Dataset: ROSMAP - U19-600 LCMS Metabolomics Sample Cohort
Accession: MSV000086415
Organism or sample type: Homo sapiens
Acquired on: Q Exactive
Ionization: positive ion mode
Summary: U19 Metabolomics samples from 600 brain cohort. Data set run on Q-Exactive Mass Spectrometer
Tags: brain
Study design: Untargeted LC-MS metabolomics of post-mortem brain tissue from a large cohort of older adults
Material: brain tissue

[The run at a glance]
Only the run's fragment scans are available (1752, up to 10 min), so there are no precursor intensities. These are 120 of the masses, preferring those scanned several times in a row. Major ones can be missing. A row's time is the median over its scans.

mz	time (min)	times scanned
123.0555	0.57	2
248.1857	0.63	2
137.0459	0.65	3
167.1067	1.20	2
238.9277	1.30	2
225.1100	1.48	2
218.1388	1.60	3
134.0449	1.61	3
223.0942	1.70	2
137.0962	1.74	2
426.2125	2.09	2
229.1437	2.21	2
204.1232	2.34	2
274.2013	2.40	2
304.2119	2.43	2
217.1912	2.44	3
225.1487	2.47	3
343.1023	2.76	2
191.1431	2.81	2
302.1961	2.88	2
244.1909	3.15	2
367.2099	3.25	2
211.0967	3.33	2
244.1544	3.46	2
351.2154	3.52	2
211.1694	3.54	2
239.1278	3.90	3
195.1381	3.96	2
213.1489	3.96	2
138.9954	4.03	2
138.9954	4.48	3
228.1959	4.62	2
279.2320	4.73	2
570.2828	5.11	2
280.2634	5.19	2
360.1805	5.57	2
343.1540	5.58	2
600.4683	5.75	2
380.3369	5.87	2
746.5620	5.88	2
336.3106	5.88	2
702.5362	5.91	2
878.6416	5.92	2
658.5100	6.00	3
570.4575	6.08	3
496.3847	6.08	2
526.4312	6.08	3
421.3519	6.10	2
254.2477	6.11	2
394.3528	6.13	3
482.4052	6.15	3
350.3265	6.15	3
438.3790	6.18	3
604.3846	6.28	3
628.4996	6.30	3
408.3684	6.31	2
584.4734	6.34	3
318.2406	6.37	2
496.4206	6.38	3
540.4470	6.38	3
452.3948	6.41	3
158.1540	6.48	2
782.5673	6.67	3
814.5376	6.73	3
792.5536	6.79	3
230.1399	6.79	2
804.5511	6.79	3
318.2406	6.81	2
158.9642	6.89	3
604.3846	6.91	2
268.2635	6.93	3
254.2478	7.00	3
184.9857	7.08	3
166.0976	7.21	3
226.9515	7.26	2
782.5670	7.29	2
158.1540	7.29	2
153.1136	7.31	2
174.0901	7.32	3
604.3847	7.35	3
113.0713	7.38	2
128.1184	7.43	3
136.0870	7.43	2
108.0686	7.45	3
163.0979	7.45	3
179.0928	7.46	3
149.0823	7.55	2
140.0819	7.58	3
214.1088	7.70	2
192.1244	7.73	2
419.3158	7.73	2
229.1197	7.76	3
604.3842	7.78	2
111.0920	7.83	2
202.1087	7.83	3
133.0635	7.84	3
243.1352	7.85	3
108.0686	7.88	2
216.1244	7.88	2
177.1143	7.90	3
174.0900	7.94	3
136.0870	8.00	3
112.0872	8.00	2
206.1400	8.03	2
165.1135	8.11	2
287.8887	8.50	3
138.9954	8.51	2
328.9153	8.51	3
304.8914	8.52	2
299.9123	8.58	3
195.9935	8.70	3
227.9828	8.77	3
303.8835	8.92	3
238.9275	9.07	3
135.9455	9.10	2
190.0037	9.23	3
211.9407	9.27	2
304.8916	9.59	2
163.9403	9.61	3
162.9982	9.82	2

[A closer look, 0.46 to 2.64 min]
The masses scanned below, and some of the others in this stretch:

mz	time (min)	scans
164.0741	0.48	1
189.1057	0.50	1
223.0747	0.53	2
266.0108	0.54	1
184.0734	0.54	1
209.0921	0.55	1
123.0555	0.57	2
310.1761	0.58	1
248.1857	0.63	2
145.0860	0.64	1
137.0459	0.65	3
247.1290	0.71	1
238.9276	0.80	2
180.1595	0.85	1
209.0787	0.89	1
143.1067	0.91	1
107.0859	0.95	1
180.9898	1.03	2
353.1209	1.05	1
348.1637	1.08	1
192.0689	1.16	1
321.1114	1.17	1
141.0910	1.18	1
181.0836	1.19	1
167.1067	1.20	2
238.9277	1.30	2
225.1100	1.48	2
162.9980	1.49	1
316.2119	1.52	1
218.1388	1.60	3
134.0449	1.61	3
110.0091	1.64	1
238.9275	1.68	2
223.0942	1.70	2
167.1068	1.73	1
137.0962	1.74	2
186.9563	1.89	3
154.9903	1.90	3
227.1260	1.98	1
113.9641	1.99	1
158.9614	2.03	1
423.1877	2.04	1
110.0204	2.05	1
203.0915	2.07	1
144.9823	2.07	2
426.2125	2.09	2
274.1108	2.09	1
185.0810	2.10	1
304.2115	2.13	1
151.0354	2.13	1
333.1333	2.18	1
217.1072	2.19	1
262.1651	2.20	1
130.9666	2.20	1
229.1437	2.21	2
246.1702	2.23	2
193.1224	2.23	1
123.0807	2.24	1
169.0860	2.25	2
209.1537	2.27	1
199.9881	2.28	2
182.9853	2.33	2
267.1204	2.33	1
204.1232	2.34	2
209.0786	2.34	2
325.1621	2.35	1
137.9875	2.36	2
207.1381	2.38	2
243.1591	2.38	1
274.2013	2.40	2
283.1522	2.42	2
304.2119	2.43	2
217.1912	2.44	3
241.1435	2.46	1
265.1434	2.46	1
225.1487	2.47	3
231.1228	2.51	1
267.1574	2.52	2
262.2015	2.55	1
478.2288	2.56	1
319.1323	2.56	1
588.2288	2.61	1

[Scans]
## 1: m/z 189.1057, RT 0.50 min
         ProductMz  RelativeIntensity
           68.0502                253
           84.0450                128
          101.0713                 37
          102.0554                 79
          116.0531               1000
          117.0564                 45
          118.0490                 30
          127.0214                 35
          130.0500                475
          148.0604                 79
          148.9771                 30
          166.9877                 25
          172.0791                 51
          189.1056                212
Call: Best ion formula, uncertain: C8H17N2OS+.
Peak assignments:
  189.1056 C8H17N2OS+ (precursor)
  172.0791 C8H14NOS+ (loss of NH3)
  116.0531 C5H10NS+ (loss of C3H7NO)
  84.0450 C4H6NO+
  68.0502 C4H6N+

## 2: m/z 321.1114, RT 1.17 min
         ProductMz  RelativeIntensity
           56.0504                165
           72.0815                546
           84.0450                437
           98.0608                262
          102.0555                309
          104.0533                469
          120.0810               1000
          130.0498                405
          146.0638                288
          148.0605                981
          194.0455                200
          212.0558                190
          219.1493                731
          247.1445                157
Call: Ion C12H21N2O6S+, likely [M+H]+ of C12H20N2O6S; structure open.
Peak assignments:
  212.0558 C9H10NO5+
  194.0455 C9H8NO4+
  148.0605 C5H10NO4+
  146.0638 C6H12NOS+
  130.0498 C5H8NO3+
  120.0810 C8H10N+
  104.0533 C4H10NS+
  102.0555 C4H8NO2+
  98.0608 C5H8NO+
  84.0450 C4H6NO+
  72.0815 C4H10N+
  56.0504 C3H6N+
Ranked candidates for C12H20N2O6S [M+H]+:
  CSCCC(NC(C)=O)C(=O)NC(CCC(=O)O)C(=O)O (in silico) (18%)
  not listed (82%)

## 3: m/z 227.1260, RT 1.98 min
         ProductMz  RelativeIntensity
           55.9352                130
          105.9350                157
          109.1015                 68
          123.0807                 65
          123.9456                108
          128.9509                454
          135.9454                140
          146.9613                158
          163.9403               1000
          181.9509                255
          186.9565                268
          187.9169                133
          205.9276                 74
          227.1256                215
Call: No formula scored well. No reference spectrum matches.

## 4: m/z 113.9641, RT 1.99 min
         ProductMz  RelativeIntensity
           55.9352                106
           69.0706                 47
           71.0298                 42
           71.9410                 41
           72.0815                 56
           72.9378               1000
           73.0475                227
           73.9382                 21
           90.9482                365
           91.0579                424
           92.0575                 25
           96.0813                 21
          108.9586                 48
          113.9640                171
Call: Reads as iron adduct ion (FeC2H4NO+).

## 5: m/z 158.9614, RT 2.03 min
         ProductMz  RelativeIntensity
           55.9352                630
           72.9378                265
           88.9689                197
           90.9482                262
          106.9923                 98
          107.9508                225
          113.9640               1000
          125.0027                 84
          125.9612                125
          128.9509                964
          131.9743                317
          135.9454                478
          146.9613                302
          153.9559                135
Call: Reads as salt cluster ion.

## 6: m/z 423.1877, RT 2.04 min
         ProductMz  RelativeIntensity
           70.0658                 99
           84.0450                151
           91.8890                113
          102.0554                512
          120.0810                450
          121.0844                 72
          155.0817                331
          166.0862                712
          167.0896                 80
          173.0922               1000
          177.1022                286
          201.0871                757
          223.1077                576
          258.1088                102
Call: Ion C19H27N4O7+, likely [M+H]+ of C19H26N4O7; structure open.
Peak assignments:
  258.1088 C10H16N3O5+
  223.1077 C11H15N2O3+
  201.0871 C8H13N2O4+
  177.1022 C10H13N2O+
  173.0922 C7H13N2O3+
  166.0862 C9H12NO2+
  155.0817 C7H11N2O2+
  120.0810 C8H10N+
  102.0554 C4H8NO2+
  84.0450 C4H6NO+
  70.0658 C4H8N+

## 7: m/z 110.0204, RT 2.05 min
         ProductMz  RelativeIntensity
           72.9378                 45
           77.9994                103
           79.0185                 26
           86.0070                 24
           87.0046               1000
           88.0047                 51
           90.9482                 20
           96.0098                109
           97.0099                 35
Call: Reads as inorganic or metal-containing ion. A better scan would help confirm this.

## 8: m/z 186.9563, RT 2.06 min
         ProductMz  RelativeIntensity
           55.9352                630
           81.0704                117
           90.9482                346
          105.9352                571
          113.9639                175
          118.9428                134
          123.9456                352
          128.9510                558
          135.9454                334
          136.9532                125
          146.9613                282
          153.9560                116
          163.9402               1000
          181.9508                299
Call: Reads as inorganic or metal-containing ion.

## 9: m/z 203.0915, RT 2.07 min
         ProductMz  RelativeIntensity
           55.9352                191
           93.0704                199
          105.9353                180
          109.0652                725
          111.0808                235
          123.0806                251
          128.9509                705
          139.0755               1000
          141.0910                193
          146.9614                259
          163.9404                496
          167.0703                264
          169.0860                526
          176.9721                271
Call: Best ion formula, uncertain: C9H15O5+. A better scan would help confirm this.

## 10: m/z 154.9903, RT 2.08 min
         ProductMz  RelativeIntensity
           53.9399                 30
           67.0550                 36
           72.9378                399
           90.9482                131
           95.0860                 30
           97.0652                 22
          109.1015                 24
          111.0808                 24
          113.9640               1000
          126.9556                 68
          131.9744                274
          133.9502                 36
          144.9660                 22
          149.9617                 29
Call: Reads as inorganic or metal-containing ion.

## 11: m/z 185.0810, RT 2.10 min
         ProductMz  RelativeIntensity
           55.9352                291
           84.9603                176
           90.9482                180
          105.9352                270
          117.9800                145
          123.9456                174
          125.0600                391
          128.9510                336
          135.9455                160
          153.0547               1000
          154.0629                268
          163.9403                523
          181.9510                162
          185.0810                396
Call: Best ion formula, uncertain: C9H13O4+. A better scan would help confirm this. Some main peaks are unassigned, so the spectrum may be mixed.

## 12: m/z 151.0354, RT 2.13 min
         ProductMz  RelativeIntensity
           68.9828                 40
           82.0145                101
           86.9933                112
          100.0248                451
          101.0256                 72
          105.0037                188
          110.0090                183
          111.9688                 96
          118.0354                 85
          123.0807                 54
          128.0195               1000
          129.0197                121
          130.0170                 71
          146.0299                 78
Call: Reads as magnesium adduct ion (MgC5H7N2O2+).

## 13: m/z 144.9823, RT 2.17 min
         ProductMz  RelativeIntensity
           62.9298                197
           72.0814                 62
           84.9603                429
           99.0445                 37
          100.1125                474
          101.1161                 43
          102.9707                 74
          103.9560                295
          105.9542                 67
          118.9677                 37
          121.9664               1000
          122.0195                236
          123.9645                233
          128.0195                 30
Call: Reads as inorganic or metal-containing ion.

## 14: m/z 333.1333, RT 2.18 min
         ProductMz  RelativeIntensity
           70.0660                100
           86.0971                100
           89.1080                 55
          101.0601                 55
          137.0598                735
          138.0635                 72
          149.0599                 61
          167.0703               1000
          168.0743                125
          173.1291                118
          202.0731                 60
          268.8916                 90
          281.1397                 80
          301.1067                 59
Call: The ion at 167.0703 would be the monomer if this is a proton-bound dimer. By mass alone: 173.1291 C8H17N2O2+, 101.0601 C5H9O2+, 89.1080 C4H13N2+, 86.0971 C5H12N+. No formula scored well. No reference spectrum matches.

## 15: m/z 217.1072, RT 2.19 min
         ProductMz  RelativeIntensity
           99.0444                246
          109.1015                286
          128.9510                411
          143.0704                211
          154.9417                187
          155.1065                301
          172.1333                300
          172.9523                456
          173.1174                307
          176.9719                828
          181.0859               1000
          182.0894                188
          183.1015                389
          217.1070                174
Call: Ion C10H17O5+, likely [M+H]+ of C10H16O5; structure open.
Peak assignments:
  217.1070 C10H17O5+ (precursor)
  181.0859 C10H13O3+ (loss of 2 H2O)
  173.1174 C9H17O3+ (loss of CO2)
  155.1065 C9H15O2+ (loss of CH2O3)
  143.0704 C7H11O3+ (loss of C3H6O2)
  109.1015 C8H13+
  99.0444 C5H7O2+

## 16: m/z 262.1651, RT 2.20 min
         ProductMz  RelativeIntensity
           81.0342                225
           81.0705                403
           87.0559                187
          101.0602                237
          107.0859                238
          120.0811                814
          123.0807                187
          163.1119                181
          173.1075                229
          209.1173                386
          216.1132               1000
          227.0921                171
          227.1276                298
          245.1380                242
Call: Ion formula C12H24NO5+; adduct and structure open. A better scan would help confirm this.
Peak assignments:
  227.1276 C12H19O4+ (loss of H2O + NH3)
  209.1173 C12H17O3+ (loss of 2 H2O + NH3)
  163.1119 C11H15O+
  123.0807 C8H11O+
  107.0859 C8H11+
  101.0602 C5H9O2+
  81.0705 C6H9+
  81.0342 C5H5O+

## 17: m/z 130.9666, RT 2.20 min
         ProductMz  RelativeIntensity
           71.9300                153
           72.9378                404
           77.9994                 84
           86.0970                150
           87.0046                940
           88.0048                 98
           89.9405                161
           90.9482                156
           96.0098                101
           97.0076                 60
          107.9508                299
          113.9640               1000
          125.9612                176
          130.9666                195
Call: Reads as iron adduct ion (FeC2H5NO2+).

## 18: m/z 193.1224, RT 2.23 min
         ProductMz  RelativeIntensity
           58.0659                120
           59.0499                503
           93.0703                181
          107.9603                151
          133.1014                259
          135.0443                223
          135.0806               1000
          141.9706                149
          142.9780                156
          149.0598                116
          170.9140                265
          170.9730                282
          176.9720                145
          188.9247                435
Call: Ion C12H17O2+, likely [M+H]+ of C12H16O2; structure open.
Peak assignments:
  149.0598 C9H9O2+ (loss of C3H8)
  135.0806 C9H11O+ (loss of C3H6O)
  135.0443 C8H7O2+ (loss of C4H10)
  133.1014 C10H13+ (loss of C2H4O2)
  93.0703 C7H9+
  59.0499 C3H7O+

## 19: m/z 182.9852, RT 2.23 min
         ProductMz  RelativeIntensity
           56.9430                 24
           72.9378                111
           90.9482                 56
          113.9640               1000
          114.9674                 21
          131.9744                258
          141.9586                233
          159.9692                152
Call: Reads as inorganic or metal-containing ion.

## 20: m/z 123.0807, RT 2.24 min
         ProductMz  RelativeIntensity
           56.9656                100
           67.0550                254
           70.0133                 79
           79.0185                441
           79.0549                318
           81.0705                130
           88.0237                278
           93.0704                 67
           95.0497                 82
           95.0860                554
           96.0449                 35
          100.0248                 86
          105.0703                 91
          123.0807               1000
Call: Ion C8H11O+, likely [M+H]+ of C8H10O; structure open.
Peak assignments:
  123.0807 C8H11O+ (precursor)
  105.0703 C8H9+ (loss of H2O)
  95.0860 C7H11+ (loss of CO)
  95.0497 C6H7O+ (loss of C2H4)
  93.0704 C7H9+ (loss of CH2O)
  81.0705 C6H9+ (loss of C2H2O)
  79.0549 C6H7+ (loss of C2H4O)
  79.0185 C5H3O+ (loss of C3H8)
  67.0550 C5H7+ (loss of C3H4O)

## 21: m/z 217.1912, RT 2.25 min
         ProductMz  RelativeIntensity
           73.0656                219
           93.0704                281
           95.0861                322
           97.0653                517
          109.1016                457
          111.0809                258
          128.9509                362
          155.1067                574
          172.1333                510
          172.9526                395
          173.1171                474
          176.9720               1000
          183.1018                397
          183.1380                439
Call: Best ion formula, uncertain: C11H25N2O2+. This ion alone may not settle the call. Some main peaks are unassigned, so the spectrum may be mixed.

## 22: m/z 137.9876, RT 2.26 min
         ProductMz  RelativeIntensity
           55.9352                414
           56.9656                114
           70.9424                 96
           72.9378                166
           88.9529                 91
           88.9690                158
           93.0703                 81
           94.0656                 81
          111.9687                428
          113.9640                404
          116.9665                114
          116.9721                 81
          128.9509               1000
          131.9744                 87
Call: Reads as inorganic or metal-containing ion.

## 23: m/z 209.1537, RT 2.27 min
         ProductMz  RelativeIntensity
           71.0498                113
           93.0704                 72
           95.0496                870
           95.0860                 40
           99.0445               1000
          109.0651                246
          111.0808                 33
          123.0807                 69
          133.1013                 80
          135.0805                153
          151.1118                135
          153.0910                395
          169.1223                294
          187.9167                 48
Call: Ion C13H21O2+, likely [M+H]+ of C13H20O2; structure open.
Peak assignments:
  169.1223 C10H17O2+ (loss of C3H4)
  153.0910 C9H13O2+ (loss of C4H8)
  151.1118 C10H15O+ (loss of C3H6O)
  135.0805 C9H11O+ (loss of C4H10O)
  133.1013 C10H13+ (loss of C3H8O2)
  123.0807 C8H11O+ (loss of C5H10O)
  109.0651 C7H9O+
  99.0445 C5H7O2+
  95.0496 C6H7O+
  93.0704 C7H9+
  71.0498 C4H7O+

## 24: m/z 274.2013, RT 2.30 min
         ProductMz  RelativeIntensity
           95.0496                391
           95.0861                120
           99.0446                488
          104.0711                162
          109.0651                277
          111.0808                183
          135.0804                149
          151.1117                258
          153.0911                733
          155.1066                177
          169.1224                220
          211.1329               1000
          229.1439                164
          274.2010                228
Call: Best ion formula, uncertain: C14H28NO4+.
Peak assignments:
  274.2010 C14H28NO4+ (precursor)
  229.1439 C12H21O4+ (loss of C2H7N)
  211.1329 C12H19O3+
  169.1224 C10H17O2+
  155.1066 C9H15O2+
  135.0804 C9H11O+
  111.0808 C7H11O+
  109.0651 C7H9O+
  99.0446 C5H7O2+
  95.0861 C7H11+
  95.0496 C6H7O+

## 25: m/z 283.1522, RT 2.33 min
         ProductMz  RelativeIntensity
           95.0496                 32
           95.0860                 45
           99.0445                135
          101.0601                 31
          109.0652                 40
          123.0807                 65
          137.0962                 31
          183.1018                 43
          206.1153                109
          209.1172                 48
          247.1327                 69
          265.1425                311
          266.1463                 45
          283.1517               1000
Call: Ion C13H24NaO5+, likely [M+Na]+ of C13H24O5; structure open. A better scan would help confirm this.
Peak assignments:
  283.1517 C13H24NaO5+ (precursor)
  265.1425 C13H22NaO4+ (loss of H2O)
  209.1172 C12H17O3+
  183.1018 C10H15O3+
  137.0962 C9H13O+
  123.0807 C8H11O+
  109.0652 C7H9O+
  101.0601 C5H9O2+
  99.0445 C5H7O2+
  95.0860 C7H11+
  95.0496 C6H7O+

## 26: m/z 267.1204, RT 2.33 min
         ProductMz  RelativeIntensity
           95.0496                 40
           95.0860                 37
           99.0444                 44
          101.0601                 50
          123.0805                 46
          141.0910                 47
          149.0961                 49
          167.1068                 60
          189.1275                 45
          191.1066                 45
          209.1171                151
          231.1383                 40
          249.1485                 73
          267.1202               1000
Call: Ion C12H20NaO5+, likely [M+Na]+ of C12H20O5; structure open.
Peak assignments:
  267.1202 C12H20NaO5+ (precursor)
  209.1171 C12H17O3+
  191.1066 C12H15O2+
  167.1068 C10H15O2+
  149.0961 C10H13O+
  141.0910 C8H13O2+
  123.0805 C8H11O+
  101.0601 C5H9O2+
  99.0444 C5H7O2+
  95.0860 C7H11+
  95.0496 C6H7O+

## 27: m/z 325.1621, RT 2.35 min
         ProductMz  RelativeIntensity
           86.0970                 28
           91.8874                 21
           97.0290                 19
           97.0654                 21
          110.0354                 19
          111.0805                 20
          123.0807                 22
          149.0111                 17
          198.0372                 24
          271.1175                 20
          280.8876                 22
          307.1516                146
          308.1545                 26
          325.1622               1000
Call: Precursor loses H2O to 307.1516. Formula candidates: C13H21N6O4+, score 0.52. The first would be C13H20N6O4 as [M+H]+. If C13H21N6O4+: fragment formulas: 307.1516 C13H19N6O3+, 123.0807 C8H11O+, 111.0805 C7H11O+, 110.0354 C4H4N3O+, 97.0654 C6H9O+, 97.0290 C5H5O2+, 86.0970 C5H12N+. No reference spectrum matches.

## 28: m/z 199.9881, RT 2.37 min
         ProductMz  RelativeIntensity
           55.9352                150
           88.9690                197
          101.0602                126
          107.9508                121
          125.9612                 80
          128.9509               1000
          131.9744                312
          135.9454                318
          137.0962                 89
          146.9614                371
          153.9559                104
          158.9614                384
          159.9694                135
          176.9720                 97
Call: Reads as inorganic or metal-containing ion.

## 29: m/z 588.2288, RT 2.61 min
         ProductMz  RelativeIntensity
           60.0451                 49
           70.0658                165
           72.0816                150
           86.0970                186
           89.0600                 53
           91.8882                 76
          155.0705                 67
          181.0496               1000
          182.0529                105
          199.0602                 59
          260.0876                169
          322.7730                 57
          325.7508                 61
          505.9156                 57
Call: Best ion formula, uncertain: C26H38NO14+.
Peak assignments:
  199.0602 C9H11O5+
  181.0496 C9H9O4+
  155.0705 C8H11O3+
  89.0600 C4H9O2+

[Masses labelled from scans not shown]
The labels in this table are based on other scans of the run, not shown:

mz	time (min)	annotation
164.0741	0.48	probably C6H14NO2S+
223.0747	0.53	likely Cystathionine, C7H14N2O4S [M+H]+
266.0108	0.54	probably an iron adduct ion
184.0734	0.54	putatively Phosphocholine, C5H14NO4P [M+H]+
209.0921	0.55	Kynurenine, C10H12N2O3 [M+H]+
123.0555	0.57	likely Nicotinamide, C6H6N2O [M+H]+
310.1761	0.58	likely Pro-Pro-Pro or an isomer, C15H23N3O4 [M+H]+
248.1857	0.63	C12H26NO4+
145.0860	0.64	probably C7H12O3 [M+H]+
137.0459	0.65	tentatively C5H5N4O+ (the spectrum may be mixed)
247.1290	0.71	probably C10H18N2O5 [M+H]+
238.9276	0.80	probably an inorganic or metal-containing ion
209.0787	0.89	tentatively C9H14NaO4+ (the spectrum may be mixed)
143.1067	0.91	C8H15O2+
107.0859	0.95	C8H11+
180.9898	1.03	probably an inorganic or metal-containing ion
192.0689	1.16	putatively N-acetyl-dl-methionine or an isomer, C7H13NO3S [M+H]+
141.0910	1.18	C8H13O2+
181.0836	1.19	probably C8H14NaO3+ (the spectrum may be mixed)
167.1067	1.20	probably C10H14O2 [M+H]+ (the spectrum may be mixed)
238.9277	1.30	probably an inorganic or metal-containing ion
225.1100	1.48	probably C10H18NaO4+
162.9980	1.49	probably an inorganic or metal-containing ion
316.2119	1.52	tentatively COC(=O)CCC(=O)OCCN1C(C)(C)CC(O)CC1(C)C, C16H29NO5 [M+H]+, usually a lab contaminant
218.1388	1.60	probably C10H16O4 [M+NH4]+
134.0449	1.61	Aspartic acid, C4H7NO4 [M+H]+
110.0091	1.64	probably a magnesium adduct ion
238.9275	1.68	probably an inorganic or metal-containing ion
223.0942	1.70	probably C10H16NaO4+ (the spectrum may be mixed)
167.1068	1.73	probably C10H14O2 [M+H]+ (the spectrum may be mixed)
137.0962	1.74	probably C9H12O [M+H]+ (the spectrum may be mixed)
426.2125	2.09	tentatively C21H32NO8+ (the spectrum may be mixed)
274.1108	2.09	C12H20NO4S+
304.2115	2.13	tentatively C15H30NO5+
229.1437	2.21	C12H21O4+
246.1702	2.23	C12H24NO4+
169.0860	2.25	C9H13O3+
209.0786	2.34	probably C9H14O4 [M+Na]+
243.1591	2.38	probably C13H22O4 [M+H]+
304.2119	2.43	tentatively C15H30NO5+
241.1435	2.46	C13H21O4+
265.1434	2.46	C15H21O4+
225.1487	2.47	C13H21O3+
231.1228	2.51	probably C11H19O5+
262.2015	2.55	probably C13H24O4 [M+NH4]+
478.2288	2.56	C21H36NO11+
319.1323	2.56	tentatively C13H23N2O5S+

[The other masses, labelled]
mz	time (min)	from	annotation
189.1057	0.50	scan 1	tentatively C8H17N2OS+
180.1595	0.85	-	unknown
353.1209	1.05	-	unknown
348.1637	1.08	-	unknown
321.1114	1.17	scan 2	probably C12H20N2O6S [M+H]+
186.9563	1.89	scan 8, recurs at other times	probably an inorganic or metal-containing ion (perhaps background, or a peak's tail)
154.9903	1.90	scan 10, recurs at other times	probably an inorganic or metal-containing ion (perhaps background, or a peak's tail)
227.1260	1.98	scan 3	unknown
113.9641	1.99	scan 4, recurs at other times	probably an iron adduct ion (perhaps background, or a peak's tail)
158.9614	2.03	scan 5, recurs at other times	probably a salt cluster ion (perhaps background, or a peak's tail)
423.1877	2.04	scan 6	probably C19H26N4O7 [M+H]+
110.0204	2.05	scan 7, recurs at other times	probably an inorganic or metal-containing ion (perhaps background, or a peak's tail)
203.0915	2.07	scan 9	tentatively C9H15O5+
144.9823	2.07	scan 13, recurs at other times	probably an inorganic or metal-containing ion (perhaps background, or a peak's tail)
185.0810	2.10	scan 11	tentatively C9H13O4+ (the spectrum may be mixed)
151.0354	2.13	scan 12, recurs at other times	probably a magnesium adduct ion (perhaps background, or a peak's tail)
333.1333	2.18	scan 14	unknown
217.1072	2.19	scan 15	probably C10H16O5 [M+H]+
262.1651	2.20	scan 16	probably C12H24NO5+
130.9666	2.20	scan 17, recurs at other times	probably an iron adduct ion (perhaps background, or a peak's tail)
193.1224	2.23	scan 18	probably C12H16O2 [M+H]+
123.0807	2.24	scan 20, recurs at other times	probably C8H10O [M+H]+ (perhaps background, or a peak's tail)
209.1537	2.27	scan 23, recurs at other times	probably C13H20O2 [M+H]+ (perhaps background, or a peak's tail)
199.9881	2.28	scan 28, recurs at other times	probably an inorganic or metal-containing ion (perhaps background, or a peak's tail)
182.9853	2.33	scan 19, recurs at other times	probably an inorganic or metal-containing ion (perhaps background, or a peak's tail)
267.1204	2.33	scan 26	probably C12H20O5 [M+Na]+
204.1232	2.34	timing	probably [M+NH4]+ of the molecule that gives 209.0786 (C9H14O4)
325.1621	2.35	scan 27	unknown
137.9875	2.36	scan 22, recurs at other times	probably an inorganic or metal-containing ion (perhaps background, or a peak's tail)
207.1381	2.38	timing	probably [M+H-2H2O]+ of the molecule that gives 243.1591 (C13H22O4)
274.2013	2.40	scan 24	tentatively C14H28NO4+
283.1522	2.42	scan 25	probably C13H24O5 [M+Na]+
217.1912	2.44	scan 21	tentatively C11H25N2O2+ (the spectrum may be mixed)
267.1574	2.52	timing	probably [M+Na]+ of the molecule that gives 262.2015 (C13H24O4)
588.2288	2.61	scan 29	tentatively C26H38NO14+

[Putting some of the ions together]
- At 2.34 min, 2 masses probably come from one molecule, C9H14O4: 209.0786 [M+Na]+ and 204.1232 [M+NH4]+.
- At 2.38 min, 2 masses probably come from one molecule, C13H22O4: 243.1591 [M+H]+ and 207.1381 [M+H-2H2O]+.
- At 2.55 min, 2 masses probably come from one molecule, C13H24O4: 262.2015 [M+NH4]+ and 267.1574 [M+Na]+.